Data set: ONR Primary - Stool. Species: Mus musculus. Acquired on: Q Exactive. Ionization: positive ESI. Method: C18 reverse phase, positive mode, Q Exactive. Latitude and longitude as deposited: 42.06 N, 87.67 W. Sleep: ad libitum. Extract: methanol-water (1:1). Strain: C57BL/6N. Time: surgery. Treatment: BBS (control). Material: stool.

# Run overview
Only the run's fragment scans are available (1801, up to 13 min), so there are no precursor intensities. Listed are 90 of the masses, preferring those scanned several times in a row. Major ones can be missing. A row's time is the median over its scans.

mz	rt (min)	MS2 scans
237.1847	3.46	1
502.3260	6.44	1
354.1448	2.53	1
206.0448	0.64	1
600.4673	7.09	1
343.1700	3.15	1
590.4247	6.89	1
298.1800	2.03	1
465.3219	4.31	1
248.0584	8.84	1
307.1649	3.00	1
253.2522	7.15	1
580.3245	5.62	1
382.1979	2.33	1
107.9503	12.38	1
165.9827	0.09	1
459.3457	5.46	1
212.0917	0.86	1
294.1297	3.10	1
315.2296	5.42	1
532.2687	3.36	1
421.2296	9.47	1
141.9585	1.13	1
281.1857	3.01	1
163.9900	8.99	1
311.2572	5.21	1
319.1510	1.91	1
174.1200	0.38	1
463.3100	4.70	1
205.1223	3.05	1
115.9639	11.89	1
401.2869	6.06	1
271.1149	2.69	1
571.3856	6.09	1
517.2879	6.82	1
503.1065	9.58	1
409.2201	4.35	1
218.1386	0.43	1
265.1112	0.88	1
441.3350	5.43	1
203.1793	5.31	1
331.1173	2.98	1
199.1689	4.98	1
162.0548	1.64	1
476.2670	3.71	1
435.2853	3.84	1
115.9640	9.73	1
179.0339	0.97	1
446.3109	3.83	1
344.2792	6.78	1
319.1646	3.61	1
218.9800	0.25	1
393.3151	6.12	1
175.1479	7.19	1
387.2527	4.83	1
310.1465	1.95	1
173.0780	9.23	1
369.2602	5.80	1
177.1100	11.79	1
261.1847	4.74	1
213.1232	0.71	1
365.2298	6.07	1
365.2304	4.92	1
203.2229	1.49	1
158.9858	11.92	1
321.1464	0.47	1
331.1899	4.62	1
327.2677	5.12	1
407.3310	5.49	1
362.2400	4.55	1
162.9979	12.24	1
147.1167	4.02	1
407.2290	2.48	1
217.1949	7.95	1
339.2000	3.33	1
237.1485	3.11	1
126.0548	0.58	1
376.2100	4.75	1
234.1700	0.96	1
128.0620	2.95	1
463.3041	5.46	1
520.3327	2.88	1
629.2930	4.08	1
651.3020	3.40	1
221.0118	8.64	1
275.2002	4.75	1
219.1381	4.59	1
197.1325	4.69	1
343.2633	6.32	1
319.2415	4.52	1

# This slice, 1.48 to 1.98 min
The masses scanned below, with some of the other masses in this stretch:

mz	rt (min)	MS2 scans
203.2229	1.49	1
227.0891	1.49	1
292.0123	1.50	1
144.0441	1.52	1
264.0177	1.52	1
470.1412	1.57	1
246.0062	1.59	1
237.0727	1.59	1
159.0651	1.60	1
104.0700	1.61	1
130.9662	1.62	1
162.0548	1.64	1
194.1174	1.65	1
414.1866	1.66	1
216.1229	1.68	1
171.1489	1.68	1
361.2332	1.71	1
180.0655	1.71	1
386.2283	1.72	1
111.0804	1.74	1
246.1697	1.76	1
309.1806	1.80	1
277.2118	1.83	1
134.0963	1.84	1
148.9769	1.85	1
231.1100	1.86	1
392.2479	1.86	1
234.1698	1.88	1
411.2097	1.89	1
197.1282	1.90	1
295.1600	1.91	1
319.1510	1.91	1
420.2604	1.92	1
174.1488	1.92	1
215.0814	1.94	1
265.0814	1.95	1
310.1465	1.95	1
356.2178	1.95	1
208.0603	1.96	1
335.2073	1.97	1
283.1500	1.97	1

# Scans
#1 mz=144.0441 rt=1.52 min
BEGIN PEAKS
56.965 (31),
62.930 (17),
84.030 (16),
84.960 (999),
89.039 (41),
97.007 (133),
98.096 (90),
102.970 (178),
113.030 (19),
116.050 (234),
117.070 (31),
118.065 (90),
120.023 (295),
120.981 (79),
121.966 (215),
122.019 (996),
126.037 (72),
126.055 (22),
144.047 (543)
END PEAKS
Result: Precursor loses CO to 116.050. Fragments with one fitting formula: 116.050 C8H6N+. No formula scored well. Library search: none.

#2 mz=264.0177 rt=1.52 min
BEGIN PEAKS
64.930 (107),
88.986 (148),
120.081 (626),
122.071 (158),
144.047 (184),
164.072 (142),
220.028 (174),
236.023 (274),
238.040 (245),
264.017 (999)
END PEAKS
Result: Precursor loses CO to 236.023, CO2 to 220.028. No formula scored well. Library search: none.

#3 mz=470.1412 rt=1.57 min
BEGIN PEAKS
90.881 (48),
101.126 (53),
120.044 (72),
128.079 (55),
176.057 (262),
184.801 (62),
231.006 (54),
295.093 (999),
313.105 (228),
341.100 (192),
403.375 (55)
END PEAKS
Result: Likely formula C20H19N7O7 ([M+H]+, ion C20H20N7O7+). Confidence 0.95. Class: Carboxylic acids and derivatives.
Peak formulas, by exact mass:
120.044 C7H6NO+
176.057 C7H6N5O+
313.105 C14H13N6O3+ (C6H7NO4 lost)
Structure candidates for C20H19N7O7 [M+H]+, most likely first:
0.45 N=c1nc(O)c2nc(CN(C=O)c3ccc(C(=O)NC(CCC(=O)O)C(=O)O)cc3)cnc2[nH]1
0.55 none of these

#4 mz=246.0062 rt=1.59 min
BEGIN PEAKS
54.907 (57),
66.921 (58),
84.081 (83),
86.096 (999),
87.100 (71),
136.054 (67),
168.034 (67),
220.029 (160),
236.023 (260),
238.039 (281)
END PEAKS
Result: No formula scored well. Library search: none.

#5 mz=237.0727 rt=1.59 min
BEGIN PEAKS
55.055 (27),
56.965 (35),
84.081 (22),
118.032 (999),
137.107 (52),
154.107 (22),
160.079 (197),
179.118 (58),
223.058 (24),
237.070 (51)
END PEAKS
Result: Tentative composition C10H14NaO5+. This ion alone may not settle the call. Some main peaks are unassigned, so the spectrum may be mixed.

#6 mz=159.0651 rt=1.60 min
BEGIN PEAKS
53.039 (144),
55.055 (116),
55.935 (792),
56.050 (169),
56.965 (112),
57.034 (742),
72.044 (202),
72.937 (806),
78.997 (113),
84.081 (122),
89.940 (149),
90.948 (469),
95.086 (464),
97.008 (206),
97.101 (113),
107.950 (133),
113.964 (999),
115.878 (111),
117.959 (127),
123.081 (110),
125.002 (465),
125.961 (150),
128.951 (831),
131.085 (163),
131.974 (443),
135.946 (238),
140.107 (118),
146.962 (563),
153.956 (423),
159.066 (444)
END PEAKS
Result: Fragments with one fitting formula: 57.034 C3H5O+, 56.050 C3H6N+, 55.055 C4H7+, 53.039 C4H5+. No formula scored well. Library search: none.

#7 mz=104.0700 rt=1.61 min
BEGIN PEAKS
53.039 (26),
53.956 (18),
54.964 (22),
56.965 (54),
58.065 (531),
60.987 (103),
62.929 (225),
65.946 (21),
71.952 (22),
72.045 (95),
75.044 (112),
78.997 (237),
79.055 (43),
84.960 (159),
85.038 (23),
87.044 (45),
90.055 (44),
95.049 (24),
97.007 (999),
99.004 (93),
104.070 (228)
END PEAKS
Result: Likely formula C4H9NO2 ([M+H]+, ion C4H10NO2+). Some main peaks are unassigned, so the spectrum may be mixed.

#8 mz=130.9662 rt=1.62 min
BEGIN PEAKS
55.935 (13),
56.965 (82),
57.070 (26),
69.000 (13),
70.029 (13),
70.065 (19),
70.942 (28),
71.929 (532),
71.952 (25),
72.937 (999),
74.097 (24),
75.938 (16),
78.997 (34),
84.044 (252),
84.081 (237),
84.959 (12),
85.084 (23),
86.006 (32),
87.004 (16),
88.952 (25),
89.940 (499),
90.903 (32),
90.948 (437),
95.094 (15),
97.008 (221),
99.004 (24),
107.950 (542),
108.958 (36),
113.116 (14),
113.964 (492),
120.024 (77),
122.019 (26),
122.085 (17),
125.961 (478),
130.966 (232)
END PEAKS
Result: Likely iron adduct ion: FeC2H5NO2+. Confidence 0.97.

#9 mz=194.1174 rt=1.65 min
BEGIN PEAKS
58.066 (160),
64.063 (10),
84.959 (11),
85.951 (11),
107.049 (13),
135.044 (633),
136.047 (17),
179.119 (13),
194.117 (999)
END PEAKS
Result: Likely formula C11H16NO2 ([M]+, ion C11H16NO2+). Confidence 0.88.
Peak formulas, by exact mass:
58.066 C3H8N+ (C8H8O2 lost)
135.044 C8H7O2+ (C3H9N lost)
194.117 precursor
Structure candidates for C11H16NO2 [M]+, most likely first:
0.50 (4-carboxyphenyl)methyl-trimethylazanium, C[N+](C)(C)Cc1ccc(C(=O)O)cc1
0.06 (3-carboxyphenyl)methyl-trimethylazanium, C[N+](C)(C)Cc1cccc(C(=O)O)c1
0.44 none of these

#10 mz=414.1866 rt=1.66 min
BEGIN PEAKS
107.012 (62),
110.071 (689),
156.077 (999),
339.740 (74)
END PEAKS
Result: Likely formula C18H27N3O8 ([M+H]+, ion C18H28N3O8+). Confidence 0.76.
Peak formulas, by exact mass:
110.071 C5H8N3+
156.077 C6H10N3O2+
Structure candidates for C18H27N3O8 [M+H]+, most likely first:
0.12 CC(C)OC(=O)CC(O)(CC(=O)NC(Cc1cnc[nH]1)C(=O)O)C(=O)OC(C)C (in silico)
0.07 CC(C)OC(=O)CC(O)(CC(=O)OC(C)C)C(=O)NC(Cc1cnc[nH]1)C(=O)O (in silico)
0.81 none of these

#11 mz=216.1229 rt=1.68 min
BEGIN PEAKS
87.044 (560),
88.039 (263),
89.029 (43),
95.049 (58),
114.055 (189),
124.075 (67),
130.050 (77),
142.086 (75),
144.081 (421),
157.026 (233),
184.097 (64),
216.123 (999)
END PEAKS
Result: Composition C10H18NO4+; not identified further. Confidence 0.97.
Peak formulas, by exact mass:
87.044 C4H7O2+ (C6H11NO2 lost)
88.039 C3H6NO2+ (C7H12O2 lost)
95.049 C6H7O+ (C4H11NO3 lost)
114.055 C5H8NO2+ (C5H10O2 lost)
124.075 C7H10NO+ (C3H8O3 lost)
130.050 C5H8NO3+ (C5H10O lost)
142.086 C7H12NO2+ (C3H6O2 lost)
144.081 C10H10N+
184.097 C9H14NO3+ (CH4O lost)
216.123 precursor

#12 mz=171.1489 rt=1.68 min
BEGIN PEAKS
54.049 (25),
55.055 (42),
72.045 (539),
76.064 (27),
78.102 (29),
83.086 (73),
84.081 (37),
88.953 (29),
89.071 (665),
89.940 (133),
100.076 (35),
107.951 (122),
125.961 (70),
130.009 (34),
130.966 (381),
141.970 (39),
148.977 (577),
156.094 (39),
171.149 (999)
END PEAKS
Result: [M+H]+ of C9H18N2O; best candidate, uncertain: 3-Cyclohexyl-1,1-dimethylurea, CN(C)C(=O)NC1CCCCC1.

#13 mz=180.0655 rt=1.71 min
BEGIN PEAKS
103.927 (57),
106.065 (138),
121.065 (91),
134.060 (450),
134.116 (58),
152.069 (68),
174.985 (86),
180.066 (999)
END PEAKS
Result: Likely formula C9H9NO3 ([M+H]+, ion C9H10NO3+). Confidence 0.95.
Peak formulas, by exact mass:
106.065 C7H8N+ (C2H2O3 lost)
121.065 C8H9O+ (CHNO2 lost)
134.060 C8H8NO+ (CH2O2 lost)
180.066 precursor

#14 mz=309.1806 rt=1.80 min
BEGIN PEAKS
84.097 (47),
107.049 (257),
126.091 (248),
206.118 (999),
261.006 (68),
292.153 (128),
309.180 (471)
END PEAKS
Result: Tentative composition C16H25N2O4+. This scan alone may not settle the call. Confidence 0.86.
Peak formulas, by exact mass:
107.049 C7H7O+
126.091 C7H12NO+ (C9H13NO3 lost)
206.118 C12H16NO2+ (C4H9NO2 lost)
292.153 C16H22NO4+ (NH3 lost)
309.180 precursor
Structure candidates for C16H24N2O4 [M+H]+, most likely first:
0.12 NCCCN(CCCC(=O)O)C(=O)CCc1ccc(O)cc1 (in silico)
0.88 none of these

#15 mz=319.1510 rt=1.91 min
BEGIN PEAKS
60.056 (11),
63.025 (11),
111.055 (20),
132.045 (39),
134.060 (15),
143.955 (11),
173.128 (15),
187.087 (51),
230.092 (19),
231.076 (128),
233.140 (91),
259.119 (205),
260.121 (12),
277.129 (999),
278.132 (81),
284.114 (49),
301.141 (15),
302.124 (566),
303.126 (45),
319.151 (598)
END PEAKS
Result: Tentative composition C14H19N6O3+. Confidence 0.77.
Peak formulas, by exact mass:
187.087 C11H11N2O+ (C3H8N4O2 lost)
231.076 C12H11N2O3+ (C2H8N4 lost)
233.140 C12H17N4O+ (C2H2N2O2 lost)
259.119 C13H15N4O2+ (CH4N2O lost)
277.129 C13H17N4O3+ (CH2N2 lost)
284.114 C14H14N5O2+ (H2O + NH3 lost)
302.124 C14H16N5O3+ (NH3 lost)
319.151 precursor

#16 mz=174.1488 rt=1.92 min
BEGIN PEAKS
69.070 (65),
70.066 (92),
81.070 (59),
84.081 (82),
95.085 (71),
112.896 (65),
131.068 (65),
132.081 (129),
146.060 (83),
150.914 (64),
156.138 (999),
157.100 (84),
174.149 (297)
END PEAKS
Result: Composition C9H20NO2+; not identified further. Possibly formed in the source. Confidence 1.00.
Peak formulas, by exact mass:
69.070 C5H9+ (C4H11NO2 lost)
70.066 C4H8N+ (C5H12O2 lost)
81.070 C6H9+
84.081 C5H10N+ (C4H10O2 lost)
95.085 C7H11+
156.138 C9H18NO+ (H2O lost)
174.149 precursor

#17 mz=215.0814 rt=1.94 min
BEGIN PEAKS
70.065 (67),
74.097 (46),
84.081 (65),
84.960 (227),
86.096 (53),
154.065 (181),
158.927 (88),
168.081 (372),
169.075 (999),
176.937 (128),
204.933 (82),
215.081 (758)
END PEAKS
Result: Tentative composition C12H11N2O2+. Confidence 0.60.
Peak formulas, by exact mass:
154.065 C11H8N+ (CH3NO2 lost)
169.075 C11H9N2+ (CH2O2 lost)
215.081 precursor
Structure candidates for C12H10N2O2 [M+H]+, most likely first:
0.35 4,9-dihydro-3H-pyrido[3,4-b]indole-3-carboxylic acid, O=C(O)C1Cc2c([nH]c3ccccc23)C=N1
0.65 none of these

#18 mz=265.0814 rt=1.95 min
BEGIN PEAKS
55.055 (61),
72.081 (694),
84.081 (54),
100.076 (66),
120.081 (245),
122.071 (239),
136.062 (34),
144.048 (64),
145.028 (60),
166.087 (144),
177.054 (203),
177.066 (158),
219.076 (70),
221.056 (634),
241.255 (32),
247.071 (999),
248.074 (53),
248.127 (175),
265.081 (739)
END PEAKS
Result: Tentative composition C12H13N2O5+. Confidence 0.64.
Peak formulas, by exact mass:
55.055 C4H7+
120.081 C8H10N+ (C4H3NO5 lost)
145.028 C9H5O2+ (C3H8N2O3 lost)
166.087 C9H12NO2+ (C3HNO3 lost)
177.054 C10H9O3+ (C2H4N2O2 lost)
177.066 C9H9N2O2+ (C3H4O3 lost)
219.076 C11H11N2O3+ (CH2O2 lost)
221.056 C10H9N2O4+ (C2H4O lost)
247.071 C12H11N2O4+ (H2O lost)
265.081 precursor

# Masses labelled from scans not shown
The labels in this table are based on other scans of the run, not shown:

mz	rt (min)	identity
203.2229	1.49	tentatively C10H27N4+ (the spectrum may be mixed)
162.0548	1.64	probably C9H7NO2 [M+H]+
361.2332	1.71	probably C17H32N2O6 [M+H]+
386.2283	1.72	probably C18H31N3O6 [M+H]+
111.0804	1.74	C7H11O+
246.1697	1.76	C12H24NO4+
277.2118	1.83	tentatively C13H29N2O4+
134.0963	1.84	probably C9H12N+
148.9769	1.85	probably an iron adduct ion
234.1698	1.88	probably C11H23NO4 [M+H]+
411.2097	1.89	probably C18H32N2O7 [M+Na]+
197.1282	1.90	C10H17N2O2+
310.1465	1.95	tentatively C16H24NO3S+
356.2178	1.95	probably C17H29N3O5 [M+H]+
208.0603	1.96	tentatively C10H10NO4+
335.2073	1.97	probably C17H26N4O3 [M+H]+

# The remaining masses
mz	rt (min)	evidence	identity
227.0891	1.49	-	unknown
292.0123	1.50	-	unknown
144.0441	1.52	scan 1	unknown
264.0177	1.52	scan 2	unknown
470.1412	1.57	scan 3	probably C20H19N7O7 [M+H]+
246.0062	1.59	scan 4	unknown
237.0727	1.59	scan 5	tentatively C10H14NaO5+ (the spectrum may be mixed)
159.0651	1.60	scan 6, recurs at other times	unknown (perhaps background, or a peak's tail)
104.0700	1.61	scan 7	probably C4H9NO2 [M+H]+ (the spectrum may be mixed)
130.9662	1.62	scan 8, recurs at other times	probably an iron adduct ion (perhaps background, or a peak's tail)
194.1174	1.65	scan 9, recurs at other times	probably C11H16NO2 [M]+ (perhaps background, or a peak's tail)
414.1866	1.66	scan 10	probably C18H27N3O8 [M+H]+
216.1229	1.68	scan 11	C10H18NO4+
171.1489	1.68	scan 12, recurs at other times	tentatively 3-Cyclohexyl-1,1-dimethylurea, C9H18N2O [M+H]+ (perhaps background, or a peak's tail)
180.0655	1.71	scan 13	probably C9H9NO3 [M+H]+
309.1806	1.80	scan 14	tentatively C16H25N2O4+
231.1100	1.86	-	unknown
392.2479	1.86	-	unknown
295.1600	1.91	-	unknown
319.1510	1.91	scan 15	tentatively C14H19N6O3+
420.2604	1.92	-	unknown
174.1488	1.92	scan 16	C9H20NO2+
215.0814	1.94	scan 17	tentatively C12H11N2O2+
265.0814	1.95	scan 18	tentatively C12H13N2O5+
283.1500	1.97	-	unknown